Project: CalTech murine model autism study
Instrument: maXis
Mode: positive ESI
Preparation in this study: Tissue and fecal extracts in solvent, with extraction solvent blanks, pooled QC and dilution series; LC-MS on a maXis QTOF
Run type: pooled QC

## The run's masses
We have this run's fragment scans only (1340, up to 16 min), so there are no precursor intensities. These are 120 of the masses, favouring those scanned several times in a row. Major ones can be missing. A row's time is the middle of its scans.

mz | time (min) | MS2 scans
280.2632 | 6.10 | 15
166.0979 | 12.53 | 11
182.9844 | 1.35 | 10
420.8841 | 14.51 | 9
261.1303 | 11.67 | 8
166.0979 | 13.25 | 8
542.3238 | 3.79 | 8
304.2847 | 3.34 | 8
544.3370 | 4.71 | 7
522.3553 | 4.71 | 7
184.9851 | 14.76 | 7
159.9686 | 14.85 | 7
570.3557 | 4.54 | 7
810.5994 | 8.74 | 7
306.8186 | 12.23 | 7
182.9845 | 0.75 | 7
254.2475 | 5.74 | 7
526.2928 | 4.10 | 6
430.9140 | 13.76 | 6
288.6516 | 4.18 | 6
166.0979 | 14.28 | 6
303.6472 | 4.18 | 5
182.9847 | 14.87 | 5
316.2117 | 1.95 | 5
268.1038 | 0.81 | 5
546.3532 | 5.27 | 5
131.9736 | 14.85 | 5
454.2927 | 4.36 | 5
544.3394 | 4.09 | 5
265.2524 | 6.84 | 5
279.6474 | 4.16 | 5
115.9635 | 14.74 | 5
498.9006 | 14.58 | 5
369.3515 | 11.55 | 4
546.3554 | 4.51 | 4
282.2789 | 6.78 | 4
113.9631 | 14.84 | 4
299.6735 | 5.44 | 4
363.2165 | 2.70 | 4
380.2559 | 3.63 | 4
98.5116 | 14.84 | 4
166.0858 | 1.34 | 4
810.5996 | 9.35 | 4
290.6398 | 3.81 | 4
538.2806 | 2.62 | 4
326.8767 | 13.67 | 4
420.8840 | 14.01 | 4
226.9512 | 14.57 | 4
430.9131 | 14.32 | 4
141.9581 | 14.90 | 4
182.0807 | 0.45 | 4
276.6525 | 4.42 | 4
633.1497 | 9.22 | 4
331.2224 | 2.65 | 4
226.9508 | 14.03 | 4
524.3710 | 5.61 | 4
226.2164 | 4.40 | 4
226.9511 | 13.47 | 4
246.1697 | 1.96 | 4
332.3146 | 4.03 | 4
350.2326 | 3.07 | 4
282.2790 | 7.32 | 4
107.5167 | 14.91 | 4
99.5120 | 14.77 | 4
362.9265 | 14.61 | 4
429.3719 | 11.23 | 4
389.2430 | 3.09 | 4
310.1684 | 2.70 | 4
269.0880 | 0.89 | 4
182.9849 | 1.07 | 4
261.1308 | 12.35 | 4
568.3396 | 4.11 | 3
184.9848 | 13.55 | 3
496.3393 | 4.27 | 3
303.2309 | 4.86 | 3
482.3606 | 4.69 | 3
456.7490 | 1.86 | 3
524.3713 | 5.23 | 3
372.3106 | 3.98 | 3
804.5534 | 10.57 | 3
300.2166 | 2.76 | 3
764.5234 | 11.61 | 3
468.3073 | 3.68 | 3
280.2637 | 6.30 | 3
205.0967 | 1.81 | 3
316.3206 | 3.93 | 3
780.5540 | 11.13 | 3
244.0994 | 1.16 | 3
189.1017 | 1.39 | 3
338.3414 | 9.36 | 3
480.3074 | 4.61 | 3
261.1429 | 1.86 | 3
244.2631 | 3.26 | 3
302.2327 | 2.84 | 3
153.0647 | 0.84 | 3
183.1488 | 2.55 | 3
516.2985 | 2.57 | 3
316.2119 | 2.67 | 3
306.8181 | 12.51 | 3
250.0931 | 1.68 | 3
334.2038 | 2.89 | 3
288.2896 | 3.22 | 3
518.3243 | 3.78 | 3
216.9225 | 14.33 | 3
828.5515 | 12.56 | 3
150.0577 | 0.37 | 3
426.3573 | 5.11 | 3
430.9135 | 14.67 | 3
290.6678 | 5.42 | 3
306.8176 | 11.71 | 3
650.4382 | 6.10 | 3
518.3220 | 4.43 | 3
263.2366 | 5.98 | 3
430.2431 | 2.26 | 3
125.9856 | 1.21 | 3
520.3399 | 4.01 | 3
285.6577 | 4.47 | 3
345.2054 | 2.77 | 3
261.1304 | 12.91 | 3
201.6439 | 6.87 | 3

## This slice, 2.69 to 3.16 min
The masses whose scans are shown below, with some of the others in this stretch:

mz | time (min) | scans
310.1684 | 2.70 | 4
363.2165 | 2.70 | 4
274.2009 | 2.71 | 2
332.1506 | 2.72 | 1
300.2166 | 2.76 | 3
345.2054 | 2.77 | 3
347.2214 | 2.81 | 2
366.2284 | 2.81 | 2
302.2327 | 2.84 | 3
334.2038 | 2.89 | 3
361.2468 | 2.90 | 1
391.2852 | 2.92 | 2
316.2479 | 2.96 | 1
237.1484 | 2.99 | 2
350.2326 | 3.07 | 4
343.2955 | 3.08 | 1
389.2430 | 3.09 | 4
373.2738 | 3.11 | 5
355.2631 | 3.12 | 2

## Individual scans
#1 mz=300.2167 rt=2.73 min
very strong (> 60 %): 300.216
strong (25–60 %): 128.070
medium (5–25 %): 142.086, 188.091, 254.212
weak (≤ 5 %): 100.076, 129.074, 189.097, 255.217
Assigned ions: 188.091 C8H14NO4+, 128.070 C6H10NO2+. C16H30NO4+; most likely C16H29NO4 as [M+H]+. No structure assigned. Confidence 0.99. Class: Carboxylic acids and derivatives.
Chance of each structure for C16H29NO4 [M+H]+:
4-(2-ethylhexoxy)-4-oxo-2-pyrrolidin-1-ylbutanoic acid, CCCCC(CC)COC(=O)CC(C(=O)O)N1CCCC1, p=22%
CCCCC(CC)COC(=O)CCN1CCCC1C(=O)O (in silico), p=8%
something else, p=70%

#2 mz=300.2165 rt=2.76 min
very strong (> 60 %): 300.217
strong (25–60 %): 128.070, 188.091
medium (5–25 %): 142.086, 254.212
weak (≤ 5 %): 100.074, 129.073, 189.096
Fragments: 188.091 C8H14NO4+, 128.070 C6H10NO2+. C16H30NO4+; most likely C16H29NO4 as [M+H]+. No structure assigned. Confidence 0.99.
Chance of each structure for C16H29NO4 [M+H]+:
4-(2-ethylhexoxy)-4-oxo-2-pyrrolidin-1-ylbutanoic acid, CCCCC(CC)COC(=O)CC(C(=O)O)N1CCCC1, p=22%
CCCCC(CC)COC(=O)CCN1CCCC1C(=O)O (in silico), p=8%
something else, p=70%

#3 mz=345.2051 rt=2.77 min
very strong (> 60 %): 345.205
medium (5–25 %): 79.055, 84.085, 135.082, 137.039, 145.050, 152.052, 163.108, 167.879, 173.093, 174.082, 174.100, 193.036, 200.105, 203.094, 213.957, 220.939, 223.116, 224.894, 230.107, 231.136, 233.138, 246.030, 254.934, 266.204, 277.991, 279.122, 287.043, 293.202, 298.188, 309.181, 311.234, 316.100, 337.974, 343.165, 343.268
Assigned product ions: 231.136 C15H19O2+, 145.050 C6H9O4+. Best ion formula, uncertain: C21H29O4+.

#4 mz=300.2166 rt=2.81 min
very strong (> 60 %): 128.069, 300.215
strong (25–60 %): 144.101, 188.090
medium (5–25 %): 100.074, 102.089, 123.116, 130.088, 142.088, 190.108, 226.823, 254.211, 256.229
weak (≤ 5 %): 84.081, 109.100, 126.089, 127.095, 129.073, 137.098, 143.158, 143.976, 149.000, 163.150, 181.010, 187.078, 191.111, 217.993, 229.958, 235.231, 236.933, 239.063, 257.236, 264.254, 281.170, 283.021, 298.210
Ion formula C16H30NO4+; adduct and structure open. Confidence 0.99. Class: Carboxylic acids and derivatives.

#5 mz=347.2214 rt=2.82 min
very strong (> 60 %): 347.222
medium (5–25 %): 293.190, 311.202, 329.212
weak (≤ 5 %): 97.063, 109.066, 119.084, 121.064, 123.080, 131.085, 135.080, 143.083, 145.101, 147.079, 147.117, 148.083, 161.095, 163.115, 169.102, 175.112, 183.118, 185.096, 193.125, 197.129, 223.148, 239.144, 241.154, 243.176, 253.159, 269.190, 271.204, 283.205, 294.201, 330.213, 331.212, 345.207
Assigned product ions: 329.212 C21H29O3+, 311.202 C21H27O2+, 293.190 C21H25O+. C21H31O4+; most likely C21H30O4 as [M+H]+. No structure assigned. Confidence 0.92.
Chance of each structure for C21H30O4 [M+H]+:
CC12CCC(=O)CC1=CCC1C2C(O)CC2(C)C(C(=O)CO)CCC12, p=44%
CC12CCC(=O)C=C1CCC1(C)C3CCC(C(=O)CO)C3CC(O)C21, p=11%
CC12CCC3(O)C(CCC4=CC(=O)CCC43C)C1CCC2C(=O)CO, p=7%
CC12CC(O)C3C(CCC4=CC(=O)CCC43C)C1CC(O)C2=CCO, p=7%
something else, p=31%

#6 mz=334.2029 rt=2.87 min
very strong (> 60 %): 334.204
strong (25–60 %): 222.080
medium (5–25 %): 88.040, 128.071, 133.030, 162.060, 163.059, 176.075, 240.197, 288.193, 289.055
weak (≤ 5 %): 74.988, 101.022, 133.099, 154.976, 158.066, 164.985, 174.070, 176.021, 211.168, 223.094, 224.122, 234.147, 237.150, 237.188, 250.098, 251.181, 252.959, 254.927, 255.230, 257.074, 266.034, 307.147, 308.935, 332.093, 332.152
C16H32NO4S+; most likely C16H31NO4S as [M+H]+. No structure assigned. Confidence 0.89. Class: Carboxylic acids and derivatives. This scan alone may not settle the call.

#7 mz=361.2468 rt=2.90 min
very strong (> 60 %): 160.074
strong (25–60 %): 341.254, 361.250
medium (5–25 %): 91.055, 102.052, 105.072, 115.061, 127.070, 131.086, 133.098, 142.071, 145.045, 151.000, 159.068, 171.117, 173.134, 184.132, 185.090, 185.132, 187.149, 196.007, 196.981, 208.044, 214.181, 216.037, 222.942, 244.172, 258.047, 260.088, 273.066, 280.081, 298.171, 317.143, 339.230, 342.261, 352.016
C21H33N2O3+; most likely C21H32N2O3 as [M+H]+. No structure assigned. This scan alone may not settle the call. Confidence 0.87.

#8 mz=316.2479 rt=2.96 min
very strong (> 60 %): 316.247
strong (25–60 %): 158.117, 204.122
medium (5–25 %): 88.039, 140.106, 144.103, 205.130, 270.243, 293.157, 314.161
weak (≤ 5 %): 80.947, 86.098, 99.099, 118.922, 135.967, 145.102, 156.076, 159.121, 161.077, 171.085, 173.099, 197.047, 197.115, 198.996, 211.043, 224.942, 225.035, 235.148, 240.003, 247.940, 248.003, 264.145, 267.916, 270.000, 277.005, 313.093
Fragment formulas: 270.243 C16H32NO2+, 204.122 C9H18NO4+, 158.117 C8H16NO2+. Ion formula C17H34NO4+; adduct and structure open. Confidence 0.96.

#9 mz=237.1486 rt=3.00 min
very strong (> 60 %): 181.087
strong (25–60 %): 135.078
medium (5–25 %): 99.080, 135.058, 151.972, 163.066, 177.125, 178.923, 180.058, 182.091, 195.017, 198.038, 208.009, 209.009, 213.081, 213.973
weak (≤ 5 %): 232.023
Best ion formula, uncertain: C14H21O3+.

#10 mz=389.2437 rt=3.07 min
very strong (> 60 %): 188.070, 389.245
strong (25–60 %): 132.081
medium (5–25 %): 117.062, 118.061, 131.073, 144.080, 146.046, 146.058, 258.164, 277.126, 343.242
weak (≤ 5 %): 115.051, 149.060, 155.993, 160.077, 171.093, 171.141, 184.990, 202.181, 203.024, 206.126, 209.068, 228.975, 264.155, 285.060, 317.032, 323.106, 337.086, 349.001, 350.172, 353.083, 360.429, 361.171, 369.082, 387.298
Fragment formulas: 202.181 C11H24NO2+, 188.070 C11H10NO2+, 149.060 C9H9O2+, 144.080 C10H10N+, 132.081 C9H10N+, 115.051 C4H7N2O2+. C22H33N2O4+; most likely C22H32N2O4 as [M+H]+. No structure assigned. Confidence 0.91.
Chance of each structure for C22H32N2O4 [M+H]+:
CCCCCCCCOC(=O)CCNC(Cc1c[nH]c2ccccc12)C(=O)O (in silico), p=9%
CCCCC(CC)COC(=O)CCNC(Cc1c[nH]c2ccccc12)C(=O)O (in silico), p=8%
something else, p=83%

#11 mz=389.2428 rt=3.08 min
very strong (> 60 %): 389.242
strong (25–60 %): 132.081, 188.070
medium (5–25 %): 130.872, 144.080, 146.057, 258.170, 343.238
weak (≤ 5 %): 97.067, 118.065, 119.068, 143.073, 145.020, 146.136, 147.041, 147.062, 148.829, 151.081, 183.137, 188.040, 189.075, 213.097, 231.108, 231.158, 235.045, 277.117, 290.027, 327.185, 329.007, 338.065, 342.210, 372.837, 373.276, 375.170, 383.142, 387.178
C22H33N2O4+; most likely C22H32N2O4 as [M+H]+. No structure assigned. Confidence 0.92.
Chance of each structure for C22H32N2O4 [M+H]+:
CCCCCCCCOC(=O)CCNC(Cc1c[nH]c2ccccc12)C(=O)O (in silico), p=9%
CCCCC(CC)COC(=O)CCNC(Cc1c[nH]c2ccccc12)C(=O)O (in silico), p=8%
something else, p=83%

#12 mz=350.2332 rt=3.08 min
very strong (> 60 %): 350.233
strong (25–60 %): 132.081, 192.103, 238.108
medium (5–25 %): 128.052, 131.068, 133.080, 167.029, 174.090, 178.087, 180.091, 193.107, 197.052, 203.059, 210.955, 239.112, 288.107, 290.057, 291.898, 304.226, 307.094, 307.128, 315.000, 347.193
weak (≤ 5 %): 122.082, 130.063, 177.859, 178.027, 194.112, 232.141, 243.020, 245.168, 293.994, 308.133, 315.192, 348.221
Peaks explained: 238.108 C12H16NO4+, 192.103 C11H14NO2+, 132.081 C9H10N+. Ion formula C20H32NO4+; adduct and structure open. Confidence 0.98.

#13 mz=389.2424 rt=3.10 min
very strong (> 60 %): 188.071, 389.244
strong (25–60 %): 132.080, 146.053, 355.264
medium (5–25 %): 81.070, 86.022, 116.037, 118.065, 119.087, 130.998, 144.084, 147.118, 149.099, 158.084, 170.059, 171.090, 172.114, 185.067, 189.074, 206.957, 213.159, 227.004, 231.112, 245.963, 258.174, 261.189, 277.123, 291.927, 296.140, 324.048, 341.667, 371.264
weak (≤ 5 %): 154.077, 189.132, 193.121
Assigned product ions: 231.112 C13H15N2O2+, 188.071 C11H10NO2+, 171.090 C11H11N2+, 132.080 C9H10N+. C22H33N2O4+; most likely C22H32N2O4 as [M+H]+. No structure assigned. Confidence 0.75.
Chance of each structure for C22H32N2O4 [M+H]+:
O=C(CCCCCCCCCCO)NC(Cc1c[nH]c2ccccc12)C(=O)O, p=38%
CC(O)CCCCCCCCC(=O)NC(Cc1c[nH]c2ccccc12)C(=O)O (in silico), p=3%
something else, p=59%

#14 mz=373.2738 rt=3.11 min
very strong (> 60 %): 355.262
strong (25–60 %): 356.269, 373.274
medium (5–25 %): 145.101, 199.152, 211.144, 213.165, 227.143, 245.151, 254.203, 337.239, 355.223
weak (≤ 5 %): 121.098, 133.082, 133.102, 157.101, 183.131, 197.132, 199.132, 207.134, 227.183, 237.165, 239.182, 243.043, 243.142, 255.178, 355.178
Ion formula C24H37O3+; adduct and structure open. Confidence 1.00.

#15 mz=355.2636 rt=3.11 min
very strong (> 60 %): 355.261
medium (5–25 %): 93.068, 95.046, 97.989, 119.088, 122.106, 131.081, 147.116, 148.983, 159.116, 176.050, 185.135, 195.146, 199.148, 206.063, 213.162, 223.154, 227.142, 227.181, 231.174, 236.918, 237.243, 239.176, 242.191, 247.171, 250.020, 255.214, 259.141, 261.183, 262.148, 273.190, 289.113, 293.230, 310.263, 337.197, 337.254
Neutral losses: H2O to 337.254. Assigned product ions: 261.183 C17H25O2+, 199.148 C15H19+, 159.116 C12H15+. Best ion formula, uncertain: C24H35O2+.

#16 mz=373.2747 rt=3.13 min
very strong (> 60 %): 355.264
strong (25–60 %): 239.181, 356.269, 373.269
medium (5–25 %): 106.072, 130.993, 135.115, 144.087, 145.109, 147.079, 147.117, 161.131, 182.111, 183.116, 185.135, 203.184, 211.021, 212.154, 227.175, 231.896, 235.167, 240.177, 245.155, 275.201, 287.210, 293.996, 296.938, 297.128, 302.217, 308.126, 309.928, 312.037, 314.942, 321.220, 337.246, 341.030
Fragment formulas: 355.264 C24H35O2+, 183.116 C14H15+. Ion formula C24H37O3+; adduct and structure open. Confidence 0.94.

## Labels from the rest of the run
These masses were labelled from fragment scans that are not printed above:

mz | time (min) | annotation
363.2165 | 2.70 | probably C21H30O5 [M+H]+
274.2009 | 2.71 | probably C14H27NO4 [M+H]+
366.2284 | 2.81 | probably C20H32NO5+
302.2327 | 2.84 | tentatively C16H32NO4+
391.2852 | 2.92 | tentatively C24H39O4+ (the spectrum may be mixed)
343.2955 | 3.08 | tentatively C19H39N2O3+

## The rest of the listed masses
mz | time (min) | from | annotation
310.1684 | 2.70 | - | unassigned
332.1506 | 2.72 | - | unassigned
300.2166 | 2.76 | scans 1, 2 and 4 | probably C16H29NO4 [M+H]+
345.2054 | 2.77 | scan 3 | tentatively C21H29O4+
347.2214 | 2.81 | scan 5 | probably C21H30O4 [M+H]+
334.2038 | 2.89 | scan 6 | probably C16H31NO4S [M+H]+
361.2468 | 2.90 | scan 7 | probably C21H32N2O3 [M+H]+
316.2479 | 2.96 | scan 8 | C17H34NO4+
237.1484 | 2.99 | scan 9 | tentatively C14H21O3+
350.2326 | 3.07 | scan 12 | C20H32NO4+
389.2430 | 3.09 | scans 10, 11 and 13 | probably C22H32N2O4 [M+H]+
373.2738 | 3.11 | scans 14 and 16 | C24H37O3+
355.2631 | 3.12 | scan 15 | tentatively C24H35O2+